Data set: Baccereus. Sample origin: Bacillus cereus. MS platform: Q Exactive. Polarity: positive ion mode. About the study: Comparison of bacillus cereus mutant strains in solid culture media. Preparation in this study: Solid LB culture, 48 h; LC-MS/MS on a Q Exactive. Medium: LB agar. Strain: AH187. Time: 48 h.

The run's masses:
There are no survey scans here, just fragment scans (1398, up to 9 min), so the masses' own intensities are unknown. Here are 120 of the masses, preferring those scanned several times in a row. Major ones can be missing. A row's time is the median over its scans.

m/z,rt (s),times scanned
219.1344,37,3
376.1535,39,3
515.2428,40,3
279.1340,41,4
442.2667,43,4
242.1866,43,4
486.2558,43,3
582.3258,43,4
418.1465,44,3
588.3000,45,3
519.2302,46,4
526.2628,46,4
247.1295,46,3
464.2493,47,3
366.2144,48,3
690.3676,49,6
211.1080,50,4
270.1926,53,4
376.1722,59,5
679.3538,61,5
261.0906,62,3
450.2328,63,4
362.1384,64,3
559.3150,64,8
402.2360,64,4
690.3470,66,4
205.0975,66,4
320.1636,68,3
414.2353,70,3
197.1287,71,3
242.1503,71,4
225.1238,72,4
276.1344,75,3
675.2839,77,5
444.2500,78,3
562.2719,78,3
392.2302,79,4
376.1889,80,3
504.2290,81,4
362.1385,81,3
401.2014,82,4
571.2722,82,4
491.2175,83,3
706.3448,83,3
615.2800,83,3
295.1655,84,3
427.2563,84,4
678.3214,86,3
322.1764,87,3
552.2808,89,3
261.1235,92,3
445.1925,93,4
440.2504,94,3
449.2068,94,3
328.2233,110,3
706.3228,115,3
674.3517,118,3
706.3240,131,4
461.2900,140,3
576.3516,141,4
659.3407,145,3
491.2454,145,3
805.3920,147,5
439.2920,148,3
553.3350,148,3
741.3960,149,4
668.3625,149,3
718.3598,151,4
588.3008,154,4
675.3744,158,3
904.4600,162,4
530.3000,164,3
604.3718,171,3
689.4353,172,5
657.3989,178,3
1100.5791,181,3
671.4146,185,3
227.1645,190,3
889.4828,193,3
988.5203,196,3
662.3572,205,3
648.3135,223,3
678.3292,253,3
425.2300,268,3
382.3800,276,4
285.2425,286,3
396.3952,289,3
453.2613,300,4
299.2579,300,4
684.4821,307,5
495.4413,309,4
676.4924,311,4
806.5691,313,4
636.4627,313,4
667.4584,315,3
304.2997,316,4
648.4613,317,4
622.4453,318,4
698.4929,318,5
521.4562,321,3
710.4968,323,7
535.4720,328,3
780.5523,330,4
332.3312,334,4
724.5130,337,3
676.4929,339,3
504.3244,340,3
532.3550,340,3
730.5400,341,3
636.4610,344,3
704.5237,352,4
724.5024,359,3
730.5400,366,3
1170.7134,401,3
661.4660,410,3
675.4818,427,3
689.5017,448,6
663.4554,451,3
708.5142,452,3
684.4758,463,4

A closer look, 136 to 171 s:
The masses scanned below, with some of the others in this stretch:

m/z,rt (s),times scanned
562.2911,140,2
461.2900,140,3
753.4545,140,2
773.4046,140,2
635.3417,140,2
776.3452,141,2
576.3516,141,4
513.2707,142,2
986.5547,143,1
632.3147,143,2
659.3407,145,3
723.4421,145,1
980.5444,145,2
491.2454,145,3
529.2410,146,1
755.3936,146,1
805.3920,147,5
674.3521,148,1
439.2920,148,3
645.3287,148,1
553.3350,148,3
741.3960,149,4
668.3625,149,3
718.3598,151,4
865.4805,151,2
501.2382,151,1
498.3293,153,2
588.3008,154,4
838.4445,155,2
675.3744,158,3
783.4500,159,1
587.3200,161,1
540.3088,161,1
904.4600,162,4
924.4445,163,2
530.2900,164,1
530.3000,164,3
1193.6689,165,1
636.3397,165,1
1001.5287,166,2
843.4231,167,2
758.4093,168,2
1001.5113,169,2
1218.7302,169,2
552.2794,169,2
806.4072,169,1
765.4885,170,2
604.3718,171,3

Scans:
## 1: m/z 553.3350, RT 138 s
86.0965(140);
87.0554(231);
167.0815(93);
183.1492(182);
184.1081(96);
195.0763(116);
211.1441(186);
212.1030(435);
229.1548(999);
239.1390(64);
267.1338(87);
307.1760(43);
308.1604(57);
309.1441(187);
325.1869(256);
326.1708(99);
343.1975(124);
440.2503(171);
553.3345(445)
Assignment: Ion C26H45N6O7+, likely [M+H]+ of C26H44N6O7; structure open. (p = 0.98).
Peaks: 86.0965 C5H12N+; 87.0554 C3H7N2O+; 167.0815 C8H11N2O2+; 183.1492 C10H19N2O+; 184.1081 C8H14N3O2+; 195.0763 C9H11N2O3+; 211.1441 C11H19N2O2+; 212.1030 C9H14N3O3+; 229.1548 C11H21N2O3+; 239.1390 C12H19N2O3+; 267.1338 C13H19N2O4+; 308.1604 C15H22N3O4+; 309.1441 C15H21N2O5+; 325.1869 C15H25N4O4+; 326.1708 C15H24N3O5+; 343.1975 C15H27N4O5+; 440.2503 C20H34N5O6+ (loss of C6H11NO); 553.3345 C26H45N6O7+ precursor

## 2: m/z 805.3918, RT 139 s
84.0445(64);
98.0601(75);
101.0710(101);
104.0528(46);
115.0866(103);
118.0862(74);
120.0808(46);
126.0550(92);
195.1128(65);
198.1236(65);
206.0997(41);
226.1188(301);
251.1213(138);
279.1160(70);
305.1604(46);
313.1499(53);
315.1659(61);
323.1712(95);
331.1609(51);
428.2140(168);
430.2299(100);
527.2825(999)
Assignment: Ion C37H57N8O10S+, likely [M+H]+ of C37H56N8O10S; structure open. (p = 0.93).
Peaks: 84.0445 C4H6NO+; 98.0601 C5H8NO+; 101.0710 C4H9N2O+; 104.0528 C4H10NS+; 115.0866 C5H11N2O+; 118.0862 C5H12NO2+; 120.0808 C8H10N+; 126.0550 C6H8NO2+; 198.1236 C9H16N3O2+; 226.1188 C10H16N3O3+
Structure candidates for C37H56N8O10S [M+H]+, most likely first: CSCCC(N)C(=O)NC(Cc1ccccc1)C(=O)N1CCCC1C(=O)N1CCCC1C(=O)NC(CCC(N)=O)C(=O)NC(CO)C(=O)NC(C(=O)O)C(C)C (in silico) 19%; none of these 81%

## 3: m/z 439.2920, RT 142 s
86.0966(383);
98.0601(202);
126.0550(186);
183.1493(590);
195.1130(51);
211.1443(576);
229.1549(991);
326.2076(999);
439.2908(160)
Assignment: Ion C22H39N4O5+, likely [M+H]+ of C22H38N4O5; structure open. (p = 0.97). Class: Polypeptides.
Peaks: 86.0966 C5H12N+; 98.0601 C5H8NO+; 126.0550 C6H8NO2+; 183.1493 C10H19N2O+; 195.1130 C10H15N2O2+; 211.1443 C11H19N2O2+; 229.1549 C11H21N2O3+; 326.2076 C16H28N3O4+ (loss of C6H11NO); 439.2908 C22H39N4O5+ precursor
Structure candidates for C22H38N4O5 [M+H]+, most likely first: CC(C)CC(N)C(=O)N1CCCC1C(=O)N1CCCC1C(=O)NC(CC(C)C)C(=O)O 9%; CCC(C)C(N)C(=O)N1CCCC1C(=O)N1CCCC1C(=O)NC(CC(C)C)C(=O)O (in silico) 7%; CCC(C)C(NC(=O)C1CCCN1C(=O)C1CCCN1C(=O)C(N)CC(C)C)C(=O)O (in silico) 4%; CCC(C)C(N)C(=O)N1CCCC1C(=O)N1CCCC1C(=O)NC(C(=O)O)C(C)CC (in silico) 4%; none of these 76%

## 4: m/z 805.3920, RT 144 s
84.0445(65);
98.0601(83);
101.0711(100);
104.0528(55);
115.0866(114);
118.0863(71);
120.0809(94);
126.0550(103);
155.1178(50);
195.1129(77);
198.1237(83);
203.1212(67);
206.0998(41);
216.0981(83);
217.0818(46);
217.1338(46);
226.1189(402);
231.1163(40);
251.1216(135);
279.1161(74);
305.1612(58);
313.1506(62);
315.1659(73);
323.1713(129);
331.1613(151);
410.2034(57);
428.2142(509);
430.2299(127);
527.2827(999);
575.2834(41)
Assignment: Ion C37H57N8O10S+, likely [M+H]+ of C37H56N8O10S; structure open. (p = 0.92).
Peaks: 84.0445 C4H6NO+; 98.0601 C5H8NO+; 101.0711 C4H9N2O+; 104.0528 C4H10NS+; 115.0866 C5H11N2O+; 118.0863 C5H12NO2+; 120.0809 C8H10N+; 126.0550 C6H8NO2+; 155.1178 C8H15N2O+; 198.1237 C9H16N3O2+; 203.1212 C9H19N2OS+; 216.0981 C8H14N3O4+; 217.1338 C13H17N2O+; 226.1189 C10H16N3O3+
Structure candidates for C37H56N8O10S [M+H]+, most likely first: CSCCC(N)C(=O)NC(Cc1ccccc1)C(=O)N1CCCC1C(=O)N1CCCC1C(=O)NC(CCC(N)=O)C(=O)NC(CO)C(=O)NC(C(=O)O)C(C)C (in silico) 19%; none of these 81%

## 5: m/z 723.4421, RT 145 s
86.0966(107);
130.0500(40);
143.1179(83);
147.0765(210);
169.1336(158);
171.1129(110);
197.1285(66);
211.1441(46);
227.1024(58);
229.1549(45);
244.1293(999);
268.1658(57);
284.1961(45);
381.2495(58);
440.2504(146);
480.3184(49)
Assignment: Ion C34H59N8O9+, likely [M+H]+ of C34H58N8O9; structure open. (p = 0.95).
Peaks: 86.0966 C5H12N+; 130.0500 C5H8NO3+; 143.1179 C7H15N2O+; 147.0765 C5H11N2O3+; 169.1336 C9H17N2O+; 171.1129 C8H15N2O2+; 197.1285 C10H17N2O2+; 211.1441 C11H19N2O2+; 227.1024 C10H15N2O4+; 229.1549 C11H21N2O3+; 244.1293 C10H18N3O4+; 268.1658 C13H22N3O3+; 284.1961 C14H26N3O3+; 440.2504 C20H34N5O6+

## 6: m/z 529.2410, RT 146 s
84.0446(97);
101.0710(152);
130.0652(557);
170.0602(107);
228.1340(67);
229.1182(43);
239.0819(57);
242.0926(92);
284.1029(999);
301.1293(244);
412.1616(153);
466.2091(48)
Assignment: Ion C25H33N6O7+, likely [M+H]+ of C25H32N6O7; structure open. (p = 0.94).
Peaks: 84.0446 C4H6NO+; 101.0710 C4H9N2O+; 130.0652 C9H8N+; 170.0602 C11H8NO+; 228.1340 C10H18N3O3+; 229.1182 C10H17N2O4+; 239.0819 C14H11N2O2+; 242.0926 C13H12N3O2+; 284.1029 C15H14N3O3+; 412.1616 C20H22N5O5+ (loss of C5H11NO2); 466.2091 C24H28N5O5+ (loss of CH5NO2)

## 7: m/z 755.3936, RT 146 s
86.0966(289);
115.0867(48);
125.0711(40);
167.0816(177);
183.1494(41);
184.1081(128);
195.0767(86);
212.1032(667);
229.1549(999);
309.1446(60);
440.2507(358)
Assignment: Ion C33H55N8O12+, likely [M+H]+ of C33H54N8O12; structure open. (p = 0.95).
Peaks: 86.0966 C5H12N+; 115.0867 C5H11N2O+; 125.0711 C6H9N2O+; 167.0816 C8H11N2O2+; 183.1494 C10H19N2O+; 184.1081 C8H14N3O2+; 195.0767 C9H11N2O3+; 212.1032 C9H14N3O3+; 229.1549 C11H21N2O3+

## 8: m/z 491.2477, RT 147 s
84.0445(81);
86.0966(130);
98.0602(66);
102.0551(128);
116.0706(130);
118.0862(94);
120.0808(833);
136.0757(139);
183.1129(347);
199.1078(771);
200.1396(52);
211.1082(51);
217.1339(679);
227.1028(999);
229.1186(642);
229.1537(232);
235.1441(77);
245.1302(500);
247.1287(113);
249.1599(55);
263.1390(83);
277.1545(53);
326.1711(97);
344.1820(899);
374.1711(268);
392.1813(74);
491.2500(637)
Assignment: Ion C24H35N4O7+, likely [M+H]+ of C24H34N4O7; structure open. (p = 1.00). Class: Polypeptides.
Peaks: 84.0445 C4H6NO+; 86.0966 C5H12N+; 98.0602 C5H8NO+; 102.0551 C4H8NO2+; 116.0706 C5H10NO2+; 118.0862 C5H12NO2+; 120.0808 C8H10N+; 136.0757 C8H10NO+; 183.1129 C9H15N2O2+; 199.1078 C9H15N2O3+; 200.1396 C9H18N3O2+; 211.1082 C10H15N2O3+; 217.1339 C13H17N2O+; 227.1028 C10H15N2O4+; 229.1186 C10H17N2O4+; 229.1537 C11H21N2O3+; 235.1441 C13H19N2O2+; 247.1287 C10H19N2O5+; 249.1599 C14H21N2O2+; 263.1390 C14H19N2O3+; 277.1545 C15H21N2O3+; 326.1711 C15H24N3O5+ (loss of C9H11NO2); 344.1820 C15H26N3O6+ (loss of C9H9NO); 374.1711 C19H24N3O5+ (loss of C5H11NO2); 392.1813 C19H26N3O6+ (loss of C5H9NO); 491.2500 C24H35N4O7+ precursor
Structure candidates for C24H34N4O7 [M+H]+, most likely first: CC(C)C(NC(=O)C(CCC(=O)O)NC(=O)C1CCCN1C(=O)C(N)Cc1ccccc1)C(=O)O (in silico) 23%; none of these 77%

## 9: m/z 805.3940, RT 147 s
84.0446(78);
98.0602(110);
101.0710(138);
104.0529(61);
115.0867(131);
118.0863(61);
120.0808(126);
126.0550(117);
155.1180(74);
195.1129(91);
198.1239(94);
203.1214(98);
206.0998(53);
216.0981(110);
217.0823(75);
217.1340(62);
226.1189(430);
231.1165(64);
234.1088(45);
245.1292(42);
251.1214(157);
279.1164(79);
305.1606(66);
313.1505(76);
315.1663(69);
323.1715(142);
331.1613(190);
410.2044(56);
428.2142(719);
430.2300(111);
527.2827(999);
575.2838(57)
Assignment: Ion C37H57N8O10S+, likely [M+H]+ of C37H56N8O10S; structure open. (p = 0.91).
Peaks: 84.0446 C4H6NO+; 98.0602 C5H8NO+; 101.0710 C4H9N2O+; 104.0529 C4H10NS+; 115.0867 C5H11N2O+; 118.0863 C5H12NO2+; 120.0808 C8H10N+; 126.0550 C6H8NO2+; 155.1180 C8H15N2O+; 198.1239 C9H16N3O2+; 203.1214 C9H19N2OS+; 216.0981 C8H14N3O4+; 217.1340 C13H17N2O+; 226.1189 C10H16N3O3+
Structure candidates for C37H56N8O10S [M+H]+, most likely first: CSCCC(N)C(=O)NC(Cc1ccccc1)C(=O)N1CCCC1C(=O)N1CCCC1C(=O)NC(CCC(N)=O)C(=O)NC(CO)C(=O)NC(C(=O)O)C(C)C (in silico) 19%; none of these 81%

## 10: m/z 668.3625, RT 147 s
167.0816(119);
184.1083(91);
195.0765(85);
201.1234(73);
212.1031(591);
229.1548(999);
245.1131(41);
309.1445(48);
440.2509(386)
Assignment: Ion C30H50N7O10+, likely [M+H]+ of C30H49N7O10; structure open. (p = 0.98). Class: Peptidomimetics.
Peaks: 167.0816 C8H11N2O2+; 184.1083 C8H14N3O2+; 195.0765 C9H11N2O3+; 201.1234 C9H17N2O3+; 212.1031 C9H14N3O3+; 229.1548 C11H21N2O3+; 245.1131 C10H17N2O5+

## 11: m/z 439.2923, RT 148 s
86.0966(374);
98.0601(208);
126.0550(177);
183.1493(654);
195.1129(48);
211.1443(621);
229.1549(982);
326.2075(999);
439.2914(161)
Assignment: Ion C22H39N4O5+, likely [M+H]+ of C22H38N4O5; structure open. (p = 0.97). Class: Polypeptides.
Peaks: 86.0966 C5H12N+; 98.0601 C5H8NO+; 126.0550 C6H8NO2+; 183.1493 C10H19N2O+; 195.1129 C10H15N2O2+; 211.1443 C11H19N2O2+; 229.1549 C11H21N2O3+; 326.2075 C16H28N3O4+ (loss of C6H11NO); 439.2914 C22H39N4O5+ precursor
Structure candidates for C22H38N4O5 [M+H]+, most likely first: CC(C)CC(N)C(=O)N1CCCC1C(=O)N1CCCC1C(=O)NC(CC(C)C)C(=O)O 9%; CCC(C)C(N)C(=O)N1CCCC1C(=O)N1CCCC1C(=O)NC(CC(C)C)C(=O)O (in silico) 7%; CCC(C)C(NC(=O)C1CCCN1C(=O)C1CCCN1C(=O)C(N)CC(C)C)C(=O)O (in silico) 4%; CCC(C)C(N)C(=O)N1CCCC1C(=O)N1CCCC1C(=O)NC(C(=O)O)C(C)CC (in silico) 4%; none of these 76%

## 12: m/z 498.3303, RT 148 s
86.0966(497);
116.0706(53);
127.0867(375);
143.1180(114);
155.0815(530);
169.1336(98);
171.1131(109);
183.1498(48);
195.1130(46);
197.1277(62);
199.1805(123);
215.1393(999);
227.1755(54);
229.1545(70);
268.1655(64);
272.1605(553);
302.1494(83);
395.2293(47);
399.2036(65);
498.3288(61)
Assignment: Ion C24H44N5O6+, likely [M+H]+ of C24H43N5O6; structure open. (p = 1.00). Class: Polypeptides.
Peaks: 86.0966 C5H12N+; 116.0706 C5H10NO2+; 127.0867 C6H11N2O+; 143.1180 C7H15N2O+; 155.0815 C7H11N2O2+; 169.1336 C9H17N2O+; 171.1131 C8H15N2O2+; 183.1498 C10H19N2O+; 195.1130 C10H15N2O2+; 197.1277 C10H17N2O2+; 199.1805 C11H23N2O+; 215.1393 C10H19N2O3+; 227.1755 C12H23N2O2+; 229.1545 C11H21N2O3+; 268.1655 C13H22N3O3+; 272.1605 C12H22N3O4+; 395.2293 C19H31N4O5+ (loss of C5H13NO); 498.3288 C24H44N5O6+ precursor

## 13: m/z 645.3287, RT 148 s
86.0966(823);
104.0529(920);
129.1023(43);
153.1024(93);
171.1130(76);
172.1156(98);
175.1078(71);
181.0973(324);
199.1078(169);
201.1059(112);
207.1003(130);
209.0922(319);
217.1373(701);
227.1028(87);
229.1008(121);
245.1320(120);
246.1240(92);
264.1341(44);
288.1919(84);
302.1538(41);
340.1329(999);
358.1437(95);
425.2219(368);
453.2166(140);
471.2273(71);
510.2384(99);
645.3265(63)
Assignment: Ion C28H49N6O9S+, likely [M+H]+ of C28H48N6O9S; structure open. (p = 0.94). Class: Polypeptides.
Peaks: 86.0966 C5H12N+; 104.0529 C4H10NS+; 129.1023 C6H13N2O+; 153.1024 C8H13N2O+; 171.1130 C8H15N2O2+; 172.1156 C9H18NS+; 175.1078 C7H15N2O3+; 181.0973 C9H13N2O2+; 199.1078 C9H15N2O3+; 201.1059 C9H17N2OS+; 207.1003 C10H13N3O2+•; 209.0922 C10H13N2O3+; 217.1373 C10H21N2OS+; 227.1028 C10H15N2O4+; 246.1240 C13H16N3O2+; 264.1341 C13H18N3O3+; 288.1919 C13H26N3O4+; 358.1437 C15H24N3O5S+; 471.2273 C21H35N4O6S+ (loss of C7H14N2O3); 510.2384 C23H36N5O6S+ (loss of C5H13NO3); 645.3265 C28H49N6O9S+ precursor

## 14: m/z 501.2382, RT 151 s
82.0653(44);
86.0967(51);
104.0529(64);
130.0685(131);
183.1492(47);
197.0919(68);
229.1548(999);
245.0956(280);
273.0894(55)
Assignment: Best ion formula, uncertain: C22H37N4O7S+. (p = 0.68).
Peaks: 82.0653 C5H8N+; 86.0967 C5H12N+; 104.0529 C4H10NS+; 130.0685 C6H12NS+; 183.1492 C10H19N2O+; 197.0919 C9H13N2O3+; 229.1548 C11H21N2O3+; 273.0894 C11H17N2O4S+

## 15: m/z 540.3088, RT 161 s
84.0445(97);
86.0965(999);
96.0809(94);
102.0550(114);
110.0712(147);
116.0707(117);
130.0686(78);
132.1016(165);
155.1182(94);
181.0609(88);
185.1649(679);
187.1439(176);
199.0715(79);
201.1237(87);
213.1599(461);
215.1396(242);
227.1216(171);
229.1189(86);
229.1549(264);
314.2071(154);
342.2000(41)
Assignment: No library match. No confident formula. By mass alone: 155.1182 C8H15N2O+, 116.0707 C5H10NO2+, 110.0712 C5H8N3+, 102.0550 C4H8NO2+, 96.0809 C6H10N+, 86.0965 C5H12N+, 84.0445 C4H6NO+. Often a marker: 86.0965 (leucine or isoleucine immonium); isomers are possible.

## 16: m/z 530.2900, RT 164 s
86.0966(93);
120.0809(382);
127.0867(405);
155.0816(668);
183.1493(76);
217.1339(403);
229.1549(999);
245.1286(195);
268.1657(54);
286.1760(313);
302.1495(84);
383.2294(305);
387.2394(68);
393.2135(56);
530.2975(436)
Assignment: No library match. Ranked ion formulas (unconfirmed): C25H44N3O7S+ 0.10. By mass alone: 120.0809 C8H10N+, 86.0966 C5H12N+. Often a marker: 120.0809 (phenylalanine immonium); isomers are possible.

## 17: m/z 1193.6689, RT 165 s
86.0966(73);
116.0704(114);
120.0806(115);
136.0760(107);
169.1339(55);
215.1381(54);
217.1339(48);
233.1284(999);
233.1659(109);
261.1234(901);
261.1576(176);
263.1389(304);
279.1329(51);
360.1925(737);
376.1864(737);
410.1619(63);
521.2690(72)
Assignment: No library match. No confident formula. By mass alone: 169.1339 C9H17N2O+, 136.0760 C8H10NO+, 120.0806 C8H10N+, 116.0704 C5H10NO2+, 86.0966 C5H12N+.

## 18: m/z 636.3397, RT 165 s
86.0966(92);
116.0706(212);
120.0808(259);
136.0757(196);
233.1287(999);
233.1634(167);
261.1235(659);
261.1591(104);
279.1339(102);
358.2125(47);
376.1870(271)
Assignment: Ion C34H46N5O7+, likely [M+H]+ of C34H45N5O7; structure open. (p = 1.00).
Peaks: 86.0966 C5H12N+; 116.0706 C5H10NO2+; 120.0808 C8H10N+; 136.0757 C8H10NO+; 233.1287 C13H17N2O2+; 261.1235 C14H17N2O3+; 261.1591 C15H21N2O2+; 279.1339 C14H19N2O4+; 358.2125 C20H28N3O3+; 376.1870 C19H26N3O5+
Structure candidates for C34H45N5O7 [M+H]+, most likely first: CC(C)CC(NC(=O)C(N)Cc1ccccc1)C(=O)N1CCCC1C(=O)NC(Cc1ccc(O)cc1)C(=O)N1CCCC1C(=O)O (in silico) 6%; CCC(C)C(NC(=O)C(N)Cc1ccccc1)C(=O)N1CCCC1C(=O)NC(Cc1ccc(O)cc1)C(=O)N1CCCC1C(=O)O (in silico) 5%; none of these 89%

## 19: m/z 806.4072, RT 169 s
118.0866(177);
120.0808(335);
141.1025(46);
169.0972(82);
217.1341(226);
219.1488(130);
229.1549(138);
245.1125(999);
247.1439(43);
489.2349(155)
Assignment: [M+H]+ of C41H55N7O10; a weak lead is CC(NC(=O)C(NC(=O)C(N)Cc1ccccc1)C(C)C)C(=O)N1CCCC1C(=O)NC(Cc1ccccc1)C(=O)N1CCCC1C(=O)NC(CCC(=O)O)C(=O)O or something close to it. (p = 0.52).
Peaks: 118.0866 C5H12NO2+; 120.0808 C8H10N+; 141.1025 C7H13N2O+; 169.0972 C8H13N2O2+; 217.1341 C13H17N2O+; 219.1488 C13H19N2O+; 229.1549 C11H21N2O3+; 245.1125 C10H17N2O5+; 247.1439 C14H19N2O2+; 489.2349 C24H33N4O7+
Structure candidates for C41H55N7O10 [M+H]+, most likely first: CC(NC(=O)C(NC(=O)C(N)Cc1ccccc1)C(C)C)C(=O)N1CCCC1C(=O)NC(Cc1ccccc1)C(=O)N1CCCC1C(=O)NC(CCC(=O)O)C(=O)O 24%; none of these 76%

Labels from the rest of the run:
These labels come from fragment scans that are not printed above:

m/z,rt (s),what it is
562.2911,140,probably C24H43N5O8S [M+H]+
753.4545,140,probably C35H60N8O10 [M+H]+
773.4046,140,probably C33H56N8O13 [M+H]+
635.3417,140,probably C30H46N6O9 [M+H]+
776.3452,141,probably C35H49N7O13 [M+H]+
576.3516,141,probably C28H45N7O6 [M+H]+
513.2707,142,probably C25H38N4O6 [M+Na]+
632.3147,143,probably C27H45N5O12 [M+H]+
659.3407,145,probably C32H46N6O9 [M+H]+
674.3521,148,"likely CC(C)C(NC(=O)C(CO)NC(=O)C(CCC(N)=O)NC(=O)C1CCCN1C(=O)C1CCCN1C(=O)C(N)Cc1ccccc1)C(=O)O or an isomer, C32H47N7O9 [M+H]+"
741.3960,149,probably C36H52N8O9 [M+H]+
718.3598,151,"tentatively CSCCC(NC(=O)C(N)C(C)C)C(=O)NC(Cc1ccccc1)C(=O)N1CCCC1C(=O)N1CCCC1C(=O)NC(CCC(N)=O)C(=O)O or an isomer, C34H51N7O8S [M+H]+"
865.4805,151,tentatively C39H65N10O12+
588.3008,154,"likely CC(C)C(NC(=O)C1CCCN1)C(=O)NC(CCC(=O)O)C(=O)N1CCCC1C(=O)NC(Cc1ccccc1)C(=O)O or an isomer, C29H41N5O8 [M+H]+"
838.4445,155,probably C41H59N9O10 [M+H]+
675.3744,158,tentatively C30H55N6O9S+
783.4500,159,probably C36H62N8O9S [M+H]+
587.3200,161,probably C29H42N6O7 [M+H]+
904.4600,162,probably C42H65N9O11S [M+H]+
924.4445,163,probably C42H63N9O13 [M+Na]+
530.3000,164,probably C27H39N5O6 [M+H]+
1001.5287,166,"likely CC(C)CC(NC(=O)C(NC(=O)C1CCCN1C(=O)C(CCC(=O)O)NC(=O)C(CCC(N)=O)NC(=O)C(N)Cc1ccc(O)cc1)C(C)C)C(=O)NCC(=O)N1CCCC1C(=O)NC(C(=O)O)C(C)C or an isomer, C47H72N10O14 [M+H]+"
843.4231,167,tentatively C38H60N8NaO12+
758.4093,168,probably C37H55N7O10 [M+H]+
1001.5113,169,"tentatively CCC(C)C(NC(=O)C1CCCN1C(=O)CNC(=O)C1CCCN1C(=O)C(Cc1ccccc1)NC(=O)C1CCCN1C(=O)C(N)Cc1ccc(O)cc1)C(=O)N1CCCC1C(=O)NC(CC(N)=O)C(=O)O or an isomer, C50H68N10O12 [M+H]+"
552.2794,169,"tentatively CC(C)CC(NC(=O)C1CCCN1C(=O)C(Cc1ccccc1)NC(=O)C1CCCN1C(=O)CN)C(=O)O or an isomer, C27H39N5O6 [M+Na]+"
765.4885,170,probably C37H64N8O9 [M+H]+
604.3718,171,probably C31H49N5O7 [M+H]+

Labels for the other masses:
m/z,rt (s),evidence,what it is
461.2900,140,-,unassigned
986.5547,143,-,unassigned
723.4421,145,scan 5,probably C34H58N8O9 [M+H]+
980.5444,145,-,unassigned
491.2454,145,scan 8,probably C24H34N4O7 [M+H]+
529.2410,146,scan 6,probably C25H32N6O7 [M+H]+
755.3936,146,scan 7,probably C33H54N8O12 [M+H]+
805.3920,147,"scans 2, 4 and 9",probably C37H56N8O10S [M+H]+
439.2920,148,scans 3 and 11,probably C22H38N4O5 [M+H]+
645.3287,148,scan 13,probably C28H48N6O9S [M+H]+
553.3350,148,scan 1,probably C26H44N6O7 [M+H]+
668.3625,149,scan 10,probably C30H49N7O10 [M+H]+
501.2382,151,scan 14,tentatively C22H37N4O7S+
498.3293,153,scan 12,probably C24H43N5O6 [M+H]+
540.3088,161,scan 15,unassigned
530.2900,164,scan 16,unassigned
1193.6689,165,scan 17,unassigned
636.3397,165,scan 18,probably C34H45N5O7 [M+H]+
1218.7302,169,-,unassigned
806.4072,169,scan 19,"tentatively CC(NC(=O)C(NC(=O)C(N)Cc1ccccc1)C(C)C)C(=O)N1CCCC1C(=O)NC(Cc1ccccc1)C(=O)N1CCCC1C(=O)NC(CCC(=O)O)C(=O)O or an isomer, C41H55N7O10 [M+H]+"